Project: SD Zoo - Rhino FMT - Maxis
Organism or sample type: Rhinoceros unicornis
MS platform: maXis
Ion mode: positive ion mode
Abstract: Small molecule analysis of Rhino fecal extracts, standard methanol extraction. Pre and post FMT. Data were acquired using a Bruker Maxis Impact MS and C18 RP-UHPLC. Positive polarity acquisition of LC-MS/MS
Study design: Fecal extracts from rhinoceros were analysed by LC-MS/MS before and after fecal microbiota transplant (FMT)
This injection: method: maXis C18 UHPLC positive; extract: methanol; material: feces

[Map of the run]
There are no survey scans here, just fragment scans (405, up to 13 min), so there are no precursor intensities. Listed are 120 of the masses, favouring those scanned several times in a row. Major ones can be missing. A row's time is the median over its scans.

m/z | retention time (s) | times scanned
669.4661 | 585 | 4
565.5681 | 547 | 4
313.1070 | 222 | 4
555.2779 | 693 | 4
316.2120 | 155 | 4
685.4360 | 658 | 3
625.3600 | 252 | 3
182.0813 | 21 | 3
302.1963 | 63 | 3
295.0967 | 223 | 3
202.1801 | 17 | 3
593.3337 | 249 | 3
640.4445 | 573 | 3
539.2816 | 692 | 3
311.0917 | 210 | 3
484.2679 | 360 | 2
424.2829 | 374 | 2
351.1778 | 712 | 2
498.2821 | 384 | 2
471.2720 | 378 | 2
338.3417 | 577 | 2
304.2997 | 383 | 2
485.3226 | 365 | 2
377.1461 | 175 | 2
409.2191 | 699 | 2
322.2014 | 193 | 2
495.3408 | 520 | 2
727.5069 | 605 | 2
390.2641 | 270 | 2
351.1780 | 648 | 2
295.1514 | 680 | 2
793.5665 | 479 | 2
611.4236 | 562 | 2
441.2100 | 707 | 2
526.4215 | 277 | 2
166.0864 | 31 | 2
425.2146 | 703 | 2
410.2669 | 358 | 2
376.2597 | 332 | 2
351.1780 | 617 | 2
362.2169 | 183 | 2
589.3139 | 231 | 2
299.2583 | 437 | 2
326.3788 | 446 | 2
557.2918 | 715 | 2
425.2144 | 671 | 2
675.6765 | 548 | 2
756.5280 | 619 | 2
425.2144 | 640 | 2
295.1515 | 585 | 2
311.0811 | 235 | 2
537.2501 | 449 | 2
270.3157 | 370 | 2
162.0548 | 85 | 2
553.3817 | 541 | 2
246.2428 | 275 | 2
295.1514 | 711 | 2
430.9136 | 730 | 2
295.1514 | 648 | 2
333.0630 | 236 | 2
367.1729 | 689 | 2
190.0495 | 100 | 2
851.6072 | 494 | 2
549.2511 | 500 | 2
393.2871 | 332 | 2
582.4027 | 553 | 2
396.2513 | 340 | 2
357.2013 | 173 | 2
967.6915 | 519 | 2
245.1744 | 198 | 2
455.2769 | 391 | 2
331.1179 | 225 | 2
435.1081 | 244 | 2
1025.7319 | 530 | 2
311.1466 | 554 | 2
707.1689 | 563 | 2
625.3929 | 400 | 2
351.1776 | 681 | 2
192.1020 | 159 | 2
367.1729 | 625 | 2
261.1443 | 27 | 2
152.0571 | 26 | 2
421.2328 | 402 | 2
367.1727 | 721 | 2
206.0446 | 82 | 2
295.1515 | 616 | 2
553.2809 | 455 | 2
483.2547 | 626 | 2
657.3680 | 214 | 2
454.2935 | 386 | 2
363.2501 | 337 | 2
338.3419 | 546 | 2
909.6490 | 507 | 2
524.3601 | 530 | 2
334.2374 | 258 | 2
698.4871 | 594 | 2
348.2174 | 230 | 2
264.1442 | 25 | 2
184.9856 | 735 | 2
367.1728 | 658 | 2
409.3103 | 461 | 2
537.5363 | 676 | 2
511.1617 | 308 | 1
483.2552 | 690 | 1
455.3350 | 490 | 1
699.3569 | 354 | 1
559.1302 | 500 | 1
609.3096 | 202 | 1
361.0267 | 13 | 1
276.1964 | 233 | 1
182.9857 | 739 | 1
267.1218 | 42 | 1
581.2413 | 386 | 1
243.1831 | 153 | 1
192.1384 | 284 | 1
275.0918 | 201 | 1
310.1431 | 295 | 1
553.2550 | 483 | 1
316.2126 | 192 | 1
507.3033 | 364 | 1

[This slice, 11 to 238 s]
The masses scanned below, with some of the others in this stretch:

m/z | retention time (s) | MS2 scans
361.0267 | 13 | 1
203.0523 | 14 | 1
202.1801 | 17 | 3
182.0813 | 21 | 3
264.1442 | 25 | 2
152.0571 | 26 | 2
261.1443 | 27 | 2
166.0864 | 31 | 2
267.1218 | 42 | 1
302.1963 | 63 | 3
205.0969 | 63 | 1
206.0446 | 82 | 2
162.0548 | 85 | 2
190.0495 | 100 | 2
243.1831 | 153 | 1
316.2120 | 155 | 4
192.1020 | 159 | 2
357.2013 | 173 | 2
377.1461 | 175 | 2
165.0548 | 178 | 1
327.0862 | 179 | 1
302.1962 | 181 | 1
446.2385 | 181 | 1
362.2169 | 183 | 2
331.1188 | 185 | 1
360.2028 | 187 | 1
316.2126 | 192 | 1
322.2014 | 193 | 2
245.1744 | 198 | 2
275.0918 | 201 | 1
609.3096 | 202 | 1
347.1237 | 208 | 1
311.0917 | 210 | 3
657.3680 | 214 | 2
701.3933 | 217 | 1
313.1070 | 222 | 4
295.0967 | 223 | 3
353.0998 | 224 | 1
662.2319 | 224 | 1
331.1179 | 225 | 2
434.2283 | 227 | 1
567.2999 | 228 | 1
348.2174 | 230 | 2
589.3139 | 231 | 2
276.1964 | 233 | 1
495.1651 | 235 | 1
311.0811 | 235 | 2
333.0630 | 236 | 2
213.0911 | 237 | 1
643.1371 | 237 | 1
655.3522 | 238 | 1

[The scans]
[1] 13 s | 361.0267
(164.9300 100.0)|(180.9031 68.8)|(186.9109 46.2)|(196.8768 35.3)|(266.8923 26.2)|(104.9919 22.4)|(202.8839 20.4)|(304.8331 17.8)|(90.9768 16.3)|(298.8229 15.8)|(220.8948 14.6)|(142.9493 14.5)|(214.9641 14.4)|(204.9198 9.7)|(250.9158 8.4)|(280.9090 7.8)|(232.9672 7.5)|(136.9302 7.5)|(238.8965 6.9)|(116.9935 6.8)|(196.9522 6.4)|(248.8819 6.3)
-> Reads as inorganic or metal-containing ion. Confidence 0.80.

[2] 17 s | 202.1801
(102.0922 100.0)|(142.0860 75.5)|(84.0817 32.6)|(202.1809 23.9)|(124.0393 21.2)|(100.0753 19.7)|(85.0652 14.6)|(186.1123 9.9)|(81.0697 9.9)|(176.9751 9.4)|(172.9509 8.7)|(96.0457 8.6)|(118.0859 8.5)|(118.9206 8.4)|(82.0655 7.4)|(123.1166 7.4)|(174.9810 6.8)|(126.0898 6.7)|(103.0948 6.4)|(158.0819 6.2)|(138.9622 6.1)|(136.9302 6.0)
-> Ion C11H24NO2+, likely [M+H]+ of C11H23NO2; structure open. Confidence 0.78.
Fragment ions: 81.0697 = C6H9+; 82.0655 = C5H8N+; 84.0817 = C5H10N+; 85.0652 = C5H9O+; 100.0753 = C5H10NO+; 102.0922 = C5H12NO+; 118.0859 = C5H12NO2+ (C6H12 lost); 123.1166 = C9H15+; 202.1809 = C11H24NO2+ precursor
Structure candidates for C11H23NO2 [M+H]+, most likely first: 4-Hydroxy-1-(2-hydroxyethyl)-2,2,6,6-tetramethylpiperidine, CC1(C)CC(O)CC(C)(C)N1CCO: 0.15; none of these: 0.85

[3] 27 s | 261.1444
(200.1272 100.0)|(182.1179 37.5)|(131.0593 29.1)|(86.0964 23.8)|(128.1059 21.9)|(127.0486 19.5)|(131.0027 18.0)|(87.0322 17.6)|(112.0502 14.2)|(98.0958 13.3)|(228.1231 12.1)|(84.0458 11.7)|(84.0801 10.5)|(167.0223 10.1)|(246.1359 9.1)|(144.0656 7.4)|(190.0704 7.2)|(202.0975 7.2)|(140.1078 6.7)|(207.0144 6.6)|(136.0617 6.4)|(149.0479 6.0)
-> Fragments with one fitting formula: 144.0656 C6H10NO3+, 140.1078 C8H14NO+, 112.0502 C4H6N3O+, 98.0958 C6H12N+, 86.0964 C5H12N+, 84.0801 C5H10N+. Often a marker: 86.0964 (leucine or isoleucine immonium); isomers are possible. Formula: undetermined. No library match.

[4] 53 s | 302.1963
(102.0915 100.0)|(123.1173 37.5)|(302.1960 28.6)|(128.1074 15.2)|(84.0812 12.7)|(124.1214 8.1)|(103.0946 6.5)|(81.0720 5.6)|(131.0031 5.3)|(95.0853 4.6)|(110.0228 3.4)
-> Tentatively CC1(C)CC(OC(=O)CCC(=O)O)CC(C)(C)N1CCO (C15H27NO5, [M+H]+). Confidence 0.65.
Fragment ions: 84.0812 = C5H10N+; 95.0853 = C7H11+; 102.0915 = C5H12NO+; 123.1173 = C9H15+; 128.1074 = C7H14NO+; 302.1960 = C15H28NO5+ precursor
Structure candidates for C15H27NO5 [M+H]+, most likely first: CC1(C)CC(OC(=O)CCC(=O)O)CC(C)(C)N1CCO: 0.65; CC1(C)CC(O)CC(C)(C)N1CCOC(=O)CCC(=O)O: 0.05; CCON1C(C)(C)CC(OC(=O)CCC(=O)O)CC1(C)C: 0.04; CC(O)N1C(C)(C)CC(OC(=O)CCC(=O)O)CC1(C)C: 0.03; none of these: 0.23

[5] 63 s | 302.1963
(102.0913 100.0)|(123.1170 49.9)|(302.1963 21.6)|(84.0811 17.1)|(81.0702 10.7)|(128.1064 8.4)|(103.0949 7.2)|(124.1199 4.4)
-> Tentatively CC1(C)CC(OC(=O)CCC(=O)O)CC(C)(C)N1CCO (C15H27NO5, [M+H]+). Confidence 0.65.
Fragment ions: 81.0702 = C6H9+; 84.0811 = C5H10N+; 102.0913 = C5H12NO+; 123.1170 = C9H15+; 128.1064 = C7H14NO+; 302.1963 = C15H28NO5+ precursor
Structure candidates for C15H27NO5 [M+H]+, most likely first: CC1(C)CC(OC(=O)CCC(=O)O)CC(C)(C)N1CCO: 0.65; CC1(C)CC(O)CC(C)(C)N1CCOC(=O)CCC(=O)O: 0.05; CCON1C(C)(C)CC(OC(=O)CCC(=O)O)CC1(C)C: 0.04; CC(O)N1C(C)(C)CC(OC(=O)CCC(=O)O)CC1(C)C: 0.03; none of these: 0.23

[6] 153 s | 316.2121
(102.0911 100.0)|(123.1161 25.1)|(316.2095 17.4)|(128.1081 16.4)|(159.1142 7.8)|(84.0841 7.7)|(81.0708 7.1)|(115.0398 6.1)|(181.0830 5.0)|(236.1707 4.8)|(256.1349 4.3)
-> Ion C16H30NO5+, likely [M+H]+ of C16H29NO5; structure open. Confidence 0.89. Class: Fatty Acyls.
Fragment ions: 81.0708 = C6H9+; 102.0911 = C5H12NO+; 115.0398 = C5H7O3+; 123.1161 = C9H15+; 128.1081 = C7H14NO+; 316.2095 = C16H30NO5+ precursor
Structure candidates for C16H29NO5 [M+H]+, most likely first: COC(=O)CCC(=O)OCCN1C(C)(C)CC(O)CC1(C)C: 0.11; CC1(C)CC(OC(=O)CCCC(=O)O)CC(C)(C)N1CCO (in silico): 0.03; COC(=O)CCC(=O)OC1CC(C)(C)N(CCO)C(C)(C)C1 (in silico): 0.03; none of these: 0.83

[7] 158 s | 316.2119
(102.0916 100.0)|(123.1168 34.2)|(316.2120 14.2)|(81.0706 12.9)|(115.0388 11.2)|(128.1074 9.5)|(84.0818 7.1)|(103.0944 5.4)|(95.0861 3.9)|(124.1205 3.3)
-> Ion C16H30NO5+, likely [M+H]+ of C16H29NO5; structure open. Confidence 0.91. Class: Fatty Acyls.
Fragment ions: 81.0706 = C6H9+; 84.0818 = C5H10N+; 102.0916 = C5H12NO+; 115.0388 = C5H7O3+; 123.1168 = C9H15+; 128.1074 = C7H14NO+; 316.2120 = C16H30NO5+ precursor
Structure candidates for C16H29NO5 [M+H]+, most likely first: COC(=O)CCC(=O)OCCN1C(C)(C)CC(O)CC1(C)C: 0.11; CC1(C)CC(OC(=O)CCCC(=O)O)CC(C)(C)N1CCO (in silico): 0.03; COC(=O)CCC(=O)OC1CC(C)(C)N(CCO)C(C)(C)C1 (in silico): 0.03; none of these: 0.83

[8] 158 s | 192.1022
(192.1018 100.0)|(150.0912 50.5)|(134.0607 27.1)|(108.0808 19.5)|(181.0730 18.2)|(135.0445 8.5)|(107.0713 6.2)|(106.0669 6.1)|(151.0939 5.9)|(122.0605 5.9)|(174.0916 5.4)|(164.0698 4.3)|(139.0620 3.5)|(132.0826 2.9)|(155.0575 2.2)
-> Ion formula C11H14NO2+; adduct and structure open. Confidence 1.00. Class: Pyridines and derivatives.
Fragment ions: 108.0808 = C7H10N+ (C4H4O2 lost); 122.0605 = C7H8NO+ (C4H6O lost); 134.0607 = C8H8NO+ (C3H6O lost); 135.0445 = C8H7O2+ (C3H7N lost); 150.0912 = C9H12NO+ (C2H2O lost); 174.0916 = C11H12NO+ (H2O lost); 192.1018 = C11H14NO2+ precursor

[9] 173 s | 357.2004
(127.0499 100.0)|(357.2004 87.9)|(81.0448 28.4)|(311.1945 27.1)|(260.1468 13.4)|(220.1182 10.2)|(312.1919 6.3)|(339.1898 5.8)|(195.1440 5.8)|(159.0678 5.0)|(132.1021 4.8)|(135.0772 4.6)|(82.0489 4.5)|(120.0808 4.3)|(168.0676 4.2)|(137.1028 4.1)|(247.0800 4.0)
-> Precursor loses CH2O2 to 311.1945. Fragments with one fitting formula: 127.0499 C5H7N2O2+, 81.0448 C4H5N2+. Formula: undetermined. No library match.

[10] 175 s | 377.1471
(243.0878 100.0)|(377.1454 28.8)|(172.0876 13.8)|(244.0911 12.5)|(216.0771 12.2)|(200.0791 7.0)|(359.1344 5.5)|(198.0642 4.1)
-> [M+H]+ of C17H20N4O6. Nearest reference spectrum Riboflavin, Cc1cc2nc3c(=O)[nH]c(=O)nc-3n(CC(O)C(O)C(O)CO)c2cc1C; the fit is partial, so an isomer is as likely. Compound class: Pteridines and derivatives.
Fragment ions: 172.0876 = C10H10N3+; 359.1344 = C17H19N4O5+ (H2O lost); 377.1454 = C17H21N4O6+ precursor

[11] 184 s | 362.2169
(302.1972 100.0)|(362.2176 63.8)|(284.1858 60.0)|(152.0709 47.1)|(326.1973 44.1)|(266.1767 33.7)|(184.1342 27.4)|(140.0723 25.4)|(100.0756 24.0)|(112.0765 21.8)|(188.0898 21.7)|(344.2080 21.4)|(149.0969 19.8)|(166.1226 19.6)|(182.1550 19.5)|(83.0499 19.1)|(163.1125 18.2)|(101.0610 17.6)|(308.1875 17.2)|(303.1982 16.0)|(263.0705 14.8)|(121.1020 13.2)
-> Ion C17H32NO7+, likely [M+H]+ of C17H31NO7; structure open. Confidence 0.97.
Fragment ions: 83.0499 = C5H7O+; 100.0756 = C5H10NO+; 112.0765 = C6H10NO+; 121.1020 = C9H13+; 149.0969 = C10H13O+; 152.0709 = C8H10NO2+; 163.1125 = C11H15O+; 166.1226 = C10H16NO+; 182.1550 = C11H20NO+; 184.1342 = C10H18NO2+; 266.1767 = C15H24NO3+; 284.1858 = C15H26NO4+ (C2H6O3 lost); 302.1972 = C15H28NO5+ (C2H4O2 lost); 308.1875 = C17H26NO4+ (3 H2O lost); 326.1973 = C17H28NO5+ (2 H2O lost); 344.2080 = C17H30NO6+ (H2O lost); 362.2176 = C17H32NO7+ precursor

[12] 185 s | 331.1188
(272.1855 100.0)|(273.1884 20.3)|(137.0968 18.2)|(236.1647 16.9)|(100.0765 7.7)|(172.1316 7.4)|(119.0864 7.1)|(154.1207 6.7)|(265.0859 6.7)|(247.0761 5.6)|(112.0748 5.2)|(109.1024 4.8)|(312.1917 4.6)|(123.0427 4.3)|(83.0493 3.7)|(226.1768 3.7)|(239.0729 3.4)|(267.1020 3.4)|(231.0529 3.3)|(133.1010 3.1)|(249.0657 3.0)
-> Fragments with one fitting formula: 137.0968 C9H13O+, 119.0864 C9H11+, 100.0765 C5H10NO+. Formula: undetermined. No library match.

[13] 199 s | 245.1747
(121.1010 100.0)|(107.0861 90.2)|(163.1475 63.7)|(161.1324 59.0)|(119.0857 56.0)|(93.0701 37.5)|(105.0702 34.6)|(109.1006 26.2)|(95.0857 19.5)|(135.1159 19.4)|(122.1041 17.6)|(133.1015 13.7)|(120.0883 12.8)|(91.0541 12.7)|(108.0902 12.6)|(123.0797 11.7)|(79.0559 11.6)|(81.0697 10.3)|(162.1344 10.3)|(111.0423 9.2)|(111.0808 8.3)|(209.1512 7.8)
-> Ion C13H25O4+, likely [M+H]+ of C13H24O4; structure open. Confidence 0.95. Class: Prenol lipids.
Fragment ions: 81.0697 = C6H9+; 91.0541 = C7H7+; 93.0701 = C7H9+; 95.0857 = C7H11+; 105.0702 = C8H9+; 107.0861 = C8H11+; 109.1006 = C8H13+; 111.0808 = C7H11O+; 119.0857 = C9H11+; 121.1010 = C9H13+; 133.1015 = C10H13+; 161.1324 = C12H17+; 163.1475 = C12H19+

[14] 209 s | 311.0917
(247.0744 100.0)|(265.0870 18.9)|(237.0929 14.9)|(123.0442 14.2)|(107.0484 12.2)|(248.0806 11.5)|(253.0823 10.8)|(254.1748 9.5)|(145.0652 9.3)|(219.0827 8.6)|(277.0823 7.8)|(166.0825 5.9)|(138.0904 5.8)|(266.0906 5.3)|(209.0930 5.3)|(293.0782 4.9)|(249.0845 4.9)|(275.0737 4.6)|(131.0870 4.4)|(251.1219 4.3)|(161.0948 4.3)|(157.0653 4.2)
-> Ion formula C18H15O5+; adduct and structure open.

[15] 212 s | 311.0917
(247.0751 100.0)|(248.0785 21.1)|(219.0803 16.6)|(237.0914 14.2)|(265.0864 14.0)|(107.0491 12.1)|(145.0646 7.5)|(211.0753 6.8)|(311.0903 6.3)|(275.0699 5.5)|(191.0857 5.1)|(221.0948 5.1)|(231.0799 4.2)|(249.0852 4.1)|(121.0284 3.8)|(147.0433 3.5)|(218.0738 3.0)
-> Ion C18H15O5+, likely [M+H]+ of C18H14O5; structure open. Confidence 0.88.
Fragment ions: 107.0491 = C7H7O+; 145.0646 = C10H9O+; 191.0857 = C15H11+; 211.0753 = C14H11O2+; 219.0803 = C16H11O+ (C2H4O4 lost); 231.0799 = C17H11O+ (CH4O4 lost); 237.0914 = C16H13O2+ (C2H2O3 lost); 247.0751 = C17H11O2+ (CH2O2 + H2O lost); 265.0864 = C17H13O3+ (CH2O2 lost); 275.0699 = C18H11O3+ (2 H2O lost); 311.0903 = C18H15O5+ precursor

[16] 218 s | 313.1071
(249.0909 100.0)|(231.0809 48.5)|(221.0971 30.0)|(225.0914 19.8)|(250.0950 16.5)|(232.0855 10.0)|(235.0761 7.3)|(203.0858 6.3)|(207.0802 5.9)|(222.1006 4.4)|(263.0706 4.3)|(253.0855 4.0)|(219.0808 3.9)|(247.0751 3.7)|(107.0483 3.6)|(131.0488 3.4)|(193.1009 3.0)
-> Ion C18H17O5+, likely [M+H]+ of C18H16O5; structure open. Confidence 0.97.
Fragment ions: 203.0858 = C16H11+; 207.0802 = C15H11O+; 221.0971 = C16H13O+ (C2H4O4 lost); 225.0914 = C15H13O2+ (C3H4O3 lost); 231.0809 = C17H11O+; 235.0761 = C16H11O2+ (C2H6O3 lost); 249.0909 = C17H13O2+ (CH2O2 + H2O lost); 253.0855 = C16H13O3+ (C2H4O2 lost); 263.0706 = C17H11O3+

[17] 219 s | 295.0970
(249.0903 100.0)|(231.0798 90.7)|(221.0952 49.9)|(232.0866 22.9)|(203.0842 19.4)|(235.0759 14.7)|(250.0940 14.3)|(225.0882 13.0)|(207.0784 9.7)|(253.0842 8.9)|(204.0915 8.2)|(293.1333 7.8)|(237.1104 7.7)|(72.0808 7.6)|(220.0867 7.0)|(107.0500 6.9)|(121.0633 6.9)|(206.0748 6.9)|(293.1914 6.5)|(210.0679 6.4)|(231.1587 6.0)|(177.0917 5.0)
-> Ion formula C18H15O4+; adduct and structure open. A better scan would help confirm this. Confidence 0.97.
Fragment ions: 107.0500 = C7H7O+; 231.0798 = C17H11O+ (CH2O2 + H2O lost); 235.0759 = C16H11O2+ (C2H4O2 lost); 249.0903 = C17H13O2+ (CH2O2 lost)

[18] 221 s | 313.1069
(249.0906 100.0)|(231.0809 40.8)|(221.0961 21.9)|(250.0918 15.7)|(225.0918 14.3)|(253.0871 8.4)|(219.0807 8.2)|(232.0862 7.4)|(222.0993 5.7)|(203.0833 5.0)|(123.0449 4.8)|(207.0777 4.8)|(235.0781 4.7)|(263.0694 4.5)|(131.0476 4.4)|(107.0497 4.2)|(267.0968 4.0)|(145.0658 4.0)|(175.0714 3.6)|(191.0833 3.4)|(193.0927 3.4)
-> Ion C18H17O5+, likely [M+H]+ of C18H16O5; structure open. Confidence 0.95.
Fragment ions: 107.0497 = C7H7O+; 123.0449 = C7H7O2+; 219.0807 = C16H11O+ (C2H6O4 lost); 221.0961 = C16H13O+ (C2H4O4 lost); 225.0918 = C15H13O2+ (C3H4O3 lost); 231.0809 = C17H11O+; 249.0906 = C17H13O2+ (CH2O2 + H2O lost); 253.0871 = C16H13O3+ (C2H4O2 lost); 263.0694 = C17H11O3+

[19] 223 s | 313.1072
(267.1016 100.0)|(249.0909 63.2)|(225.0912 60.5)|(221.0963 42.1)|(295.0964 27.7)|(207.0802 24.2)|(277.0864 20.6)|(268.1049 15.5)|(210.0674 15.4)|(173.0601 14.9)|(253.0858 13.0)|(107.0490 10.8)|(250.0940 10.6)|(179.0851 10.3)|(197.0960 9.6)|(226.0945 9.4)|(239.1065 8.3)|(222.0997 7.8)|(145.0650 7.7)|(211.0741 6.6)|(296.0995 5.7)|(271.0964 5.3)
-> Ion formula C18H17O5+; adduct and structure open. Confidence 1.00.
Fragment ions: 107.0490 = C7H7O+; 145.0650 = C10H9O+; 173.0601 = C11H9O2+; 179.0851 = C14H11+; 197.0960 = C14H13O+; 207.0802 = C15H11O+; 210.0674 = C14H10O2+•; 221.0963 = C16H13O+ (C2H4O4 lost); 225.0912 = C15H13O2+ (C3H4O3 lost); 239.1065 = C16H15O2+ (C2H2O3 lost); 249.0909 = C17H13O2+ (CH2O2 + H2O lost); 253.0858 = C16H13O3+ (C2H4O2 lost); 267.1016 = C17H15O3+ (CH2O2 lost); 271.0964 = C16H15O4+ (C2H2O lost); 277.0864 = C18H13O3+ (2 H2O lost); 295.0964 = C18H15O4+ (H2O lost)

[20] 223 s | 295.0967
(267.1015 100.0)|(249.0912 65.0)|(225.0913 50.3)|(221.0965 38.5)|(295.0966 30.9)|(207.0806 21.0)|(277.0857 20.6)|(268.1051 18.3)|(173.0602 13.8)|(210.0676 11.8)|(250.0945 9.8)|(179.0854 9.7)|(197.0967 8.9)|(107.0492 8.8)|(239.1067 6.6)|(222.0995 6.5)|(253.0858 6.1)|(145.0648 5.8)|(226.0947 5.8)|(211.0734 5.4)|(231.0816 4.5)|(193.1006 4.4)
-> Ion formula C18H15O4+; adduct and structure open. Confidence 1.00.
Fragment ions: 107.0492 = C7H7O+; 145.0648 = C10H9O+; 173.0602 = C11H9O2+; 179.0854 = C14H11+; 193.1006 = C15H13+; 197.0967 = C14H13O+ (C4H2O3 lost); 207.0806 = C15H11O+ (C3H4O3 lost); 210.0676 = C14H10O2+•; 221.0965 = C16H13O+ (C2H2O3 lost); 225.0913 = C15H13O2+ (C3H2O2 lost); 231.0816 = C17H11O+ (CH2O2 + H2O lost); 239.1067 = C16H15O2+ (C2O2 lost); 249.0912 = C17H13O2+ (CH2O2 lost); 253.0858 = C16H13O3+ (C2H2O lost); 267.1015 = C17H15O3+ (CO lost); 277.0857 = C18H13O3+ (H2O lost); 295.0966 = C18H15O4+ precursor

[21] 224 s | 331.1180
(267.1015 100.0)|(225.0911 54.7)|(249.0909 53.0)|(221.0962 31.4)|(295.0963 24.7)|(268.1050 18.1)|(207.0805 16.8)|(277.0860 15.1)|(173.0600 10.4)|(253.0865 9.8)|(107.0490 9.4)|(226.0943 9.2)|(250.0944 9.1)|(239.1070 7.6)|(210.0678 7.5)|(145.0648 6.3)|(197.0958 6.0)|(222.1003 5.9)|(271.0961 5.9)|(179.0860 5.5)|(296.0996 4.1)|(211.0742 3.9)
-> Ion C18H19O6+, likely [M+H]+ of C18H18O6; structure open. Confidence 1.00.
Fragment ions: 107.0490 = C7H7O+; 145.0648 = C10H9O+; 173.0600 = C11H9O2+; 179.0860 = C14H11+; 197.0958 = C14H13O+; 207.0805 = C15H11O+; 221.0962 = C16H13O+; 225.0911 = C15H13O2+; 239.1070 = C16H15O2+ (C2H4O4 lost); 249.0909 = C17H13O2+; 253.0865 = C16H13O3+ (C2H6O3 lost); 267.1015 = C17H15O3+ (CH2O2 + H2O lost); 271.0961 = C16H15O4+ (C2H4O2 lost); 277.0860 = C18H13O3+ (3 H2O lost); 295.0963 = C18H15O4+ (2 H2O lost)

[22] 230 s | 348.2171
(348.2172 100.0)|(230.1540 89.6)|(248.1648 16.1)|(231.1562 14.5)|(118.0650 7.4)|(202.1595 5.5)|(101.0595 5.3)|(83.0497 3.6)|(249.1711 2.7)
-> Ion formula C20H30NO4+; adduct and structure open. Confidence 0.99.
Fragment ions: 83.0497 = C5H7O+; 101.0595 = C5H9O2+; 118.0650 = C8H8N+; 202.1595 = C14H20N+; 230.1540 = C15H20NO+; 248.1648 = C15H22NO2+; 348.2172 = C20H30NO4+ precursor

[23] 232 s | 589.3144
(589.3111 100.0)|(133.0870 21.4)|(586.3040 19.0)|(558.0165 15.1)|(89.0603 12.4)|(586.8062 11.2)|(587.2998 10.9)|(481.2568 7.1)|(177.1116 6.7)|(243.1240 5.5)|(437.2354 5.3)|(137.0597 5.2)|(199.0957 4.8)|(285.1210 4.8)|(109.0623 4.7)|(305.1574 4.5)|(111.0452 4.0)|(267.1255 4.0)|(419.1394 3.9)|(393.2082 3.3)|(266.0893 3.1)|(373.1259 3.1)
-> Fragments with one fitting formula: 133.0870 C6H13O3+, 111.0452 C6H7O2+, 89.0603 C4H9O2+. Often a marker: 133.0870 (polyethylene glycol unit), 89.0603 (polyethylene glycol unit); isomers are possible. Formula: undetermined. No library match.

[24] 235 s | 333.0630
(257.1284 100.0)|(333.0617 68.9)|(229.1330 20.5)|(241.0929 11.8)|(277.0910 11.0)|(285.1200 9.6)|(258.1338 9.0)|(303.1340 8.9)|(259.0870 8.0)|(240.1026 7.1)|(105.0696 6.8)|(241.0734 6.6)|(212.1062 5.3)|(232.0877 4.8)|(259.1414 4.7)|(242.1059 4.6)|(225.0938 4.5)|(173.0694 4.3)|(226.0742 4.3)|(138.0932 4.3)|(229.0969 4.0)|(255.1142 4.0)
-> Ion formula C12H14N4NaO4S+; adduct and structure open. Another ion of the same compound would help confirm this. Some main peaks are unassigned, so the spectrum may be mixed.

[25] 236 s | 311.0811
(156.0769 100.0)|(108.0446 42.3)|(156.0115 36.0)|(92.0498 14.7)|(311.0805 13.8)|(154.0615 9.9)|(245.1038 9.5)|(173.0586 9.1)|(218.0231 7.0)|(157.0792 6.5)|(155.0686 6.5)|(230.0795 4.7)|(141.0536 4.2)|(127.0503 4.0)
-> [M+H]+ of C12H14N4O4S, probably Sulfadimethoxine, COc1cc(NS(=O)(=O)c2ccc(N)cc2)nc(OC)n1. Confidence 0.79. Class: Benzene and substituted derivatives.
Fragment ions: 92.0498 = C6H6N+; 108.0446 = C6H6NO+; 127.0503 = C5H7N2O2+; 154.0615 = C6H8N3O2+; 156.0115 = C6H6NO2S+; 156.0769 = C6H10N3O2+; 218.0231 = C6H8N3O4S+ (C6H7N lost); 245.1038 = C12H13N4O2+ (H2O2S lost); 311.0805 = C12H15N4O4S+ precursor
Structure candidates for C12H14N4O4S [M+H]+, most likely first: Sulfadimethoxine, COc1cc(NS(=O)(=O)c2ccc(N)cc2)nc(OC)n1: 0.79; sulphamoprine, COc1cc(OC)nc(NS(=O)(=O)c2ccc(N)cc2)n1: 0.09; Sulfadoxine, COc1ncnc(NS(=O)(=O)c2ccc(N)cc2)c1OC: 0.05; none of these: 0.07

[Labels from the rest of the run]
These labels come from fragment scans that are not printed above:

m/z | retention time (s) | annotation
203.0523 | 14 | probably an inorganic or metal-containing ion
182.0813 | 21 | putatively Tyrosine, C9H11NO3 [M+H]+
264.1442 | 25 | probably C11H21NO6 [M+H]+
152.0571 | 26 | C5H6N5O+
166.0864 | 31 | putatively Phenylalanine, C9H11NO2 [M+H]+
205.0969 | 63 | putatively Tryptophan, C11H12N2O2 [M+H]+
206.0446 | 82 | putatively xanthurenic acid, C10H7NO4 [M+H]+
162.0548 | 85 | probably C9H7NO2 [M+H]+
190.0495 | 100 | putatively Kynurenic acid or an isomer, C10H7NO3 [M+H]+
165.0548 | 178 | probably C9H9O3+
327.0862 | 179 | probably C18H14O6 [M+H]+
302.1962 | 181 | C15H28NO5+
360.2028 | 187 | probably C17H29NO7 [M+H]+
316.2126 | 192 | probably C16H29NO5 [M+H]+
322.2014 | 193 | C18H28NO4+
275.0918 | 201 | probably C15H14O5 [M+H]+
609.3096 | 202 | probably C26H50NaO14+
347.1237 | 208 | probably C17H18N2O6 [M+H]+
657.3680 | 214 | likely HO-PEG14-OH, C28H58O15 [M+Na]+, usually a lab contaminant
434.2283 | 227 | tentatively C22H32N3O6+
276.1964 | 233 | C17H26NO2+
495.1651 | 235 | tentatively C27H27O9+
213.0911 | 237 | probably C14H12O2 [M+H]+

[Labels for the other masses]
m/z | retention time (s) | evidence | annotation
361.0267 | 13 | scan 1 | probably an inorganic or metal-containing ion
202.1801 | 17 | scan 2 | probably C11H23NO2 [M+H]+
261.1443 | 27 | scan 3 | unknown
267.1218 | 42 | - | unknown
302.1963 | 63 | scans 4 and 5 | tentatively CC1(C)CC(OC(=O)CCC(=O)O)CC(C)(C)N1CCO, C15H27NO5 [M+H]+, usually a lab contaminant
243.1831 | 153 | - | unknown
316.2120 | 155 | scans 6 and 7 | probably C16H29NO5 [M+H]+
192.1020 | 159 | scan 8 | C11H14NO2+
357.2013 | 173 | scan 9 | unknown
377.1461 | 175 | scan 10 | tentatively Riboflavin or an isomer, C17H20N4O6 [M+H]+
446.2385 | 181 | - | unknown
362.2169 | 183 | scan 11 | probably C17H31NO7 [M+H]+
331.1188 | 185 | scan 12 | unknown
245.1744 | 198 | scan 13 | probably C13H24O4 [M+H]+
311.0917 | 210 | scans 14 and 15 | probably C18H14O5 [M+H]+
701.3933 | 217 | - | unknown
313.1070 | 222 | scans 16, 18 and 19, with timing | probably [M+H-H2O]+ of the molecule that gives 331.1179 (C18H18O6)
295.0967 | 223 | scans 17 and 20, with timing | probably [M+H-2H2O]+ of the molecule that gives 331.1179 (C18H18O6)
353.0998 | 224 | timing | probably [M+Na]+ of the molecule that gives 331.1179 (C18H18O6)
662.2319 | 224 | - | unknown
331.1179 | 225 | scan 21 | probably C18H18O6 [M+H]+
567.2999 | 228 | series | likely a PEG-type polymer or detergent, one of a series with steps of C2H4O
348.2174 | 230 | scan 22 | C20H30NO4+
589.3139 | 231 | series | likely a PEG-type polymer or detergent, one of a series with steps of C2H4O
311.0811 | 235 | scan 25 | likely Sulfadimethoxine, C12H14N4O4S [M+H]+, often an added standard
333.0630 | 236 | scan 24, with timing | probably [M+Na]+ of the molecule that gives 311.0811 (likely Sulfadimethoxine), often an added standard
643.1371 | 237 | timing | probably [2M+Na]+ of the molecule that gives 311.0811 (likely Sulfadimethoxine), often an added standard
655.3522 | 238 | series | likely a PEG-type polymer or detergent, one of a series with steps of C2H4O

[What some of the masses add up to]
- At 225 s, 4 masses probably come from one molecule, C18H18O6: 331.1179 [M+H]+, 353.0998 [M+Na]+, 313.1070 [M+H-H2O]+ and 295.0967 [M+H-2H2O]+.
- At 235 s, 3 masses probably come from one molecule, likely Sulfadimethoxine (C12H14N4O4S), often an added standard: 311.0811 [M+H]+, 333.0630 [M+Na]+ and 643.1371 [2M+Na]+.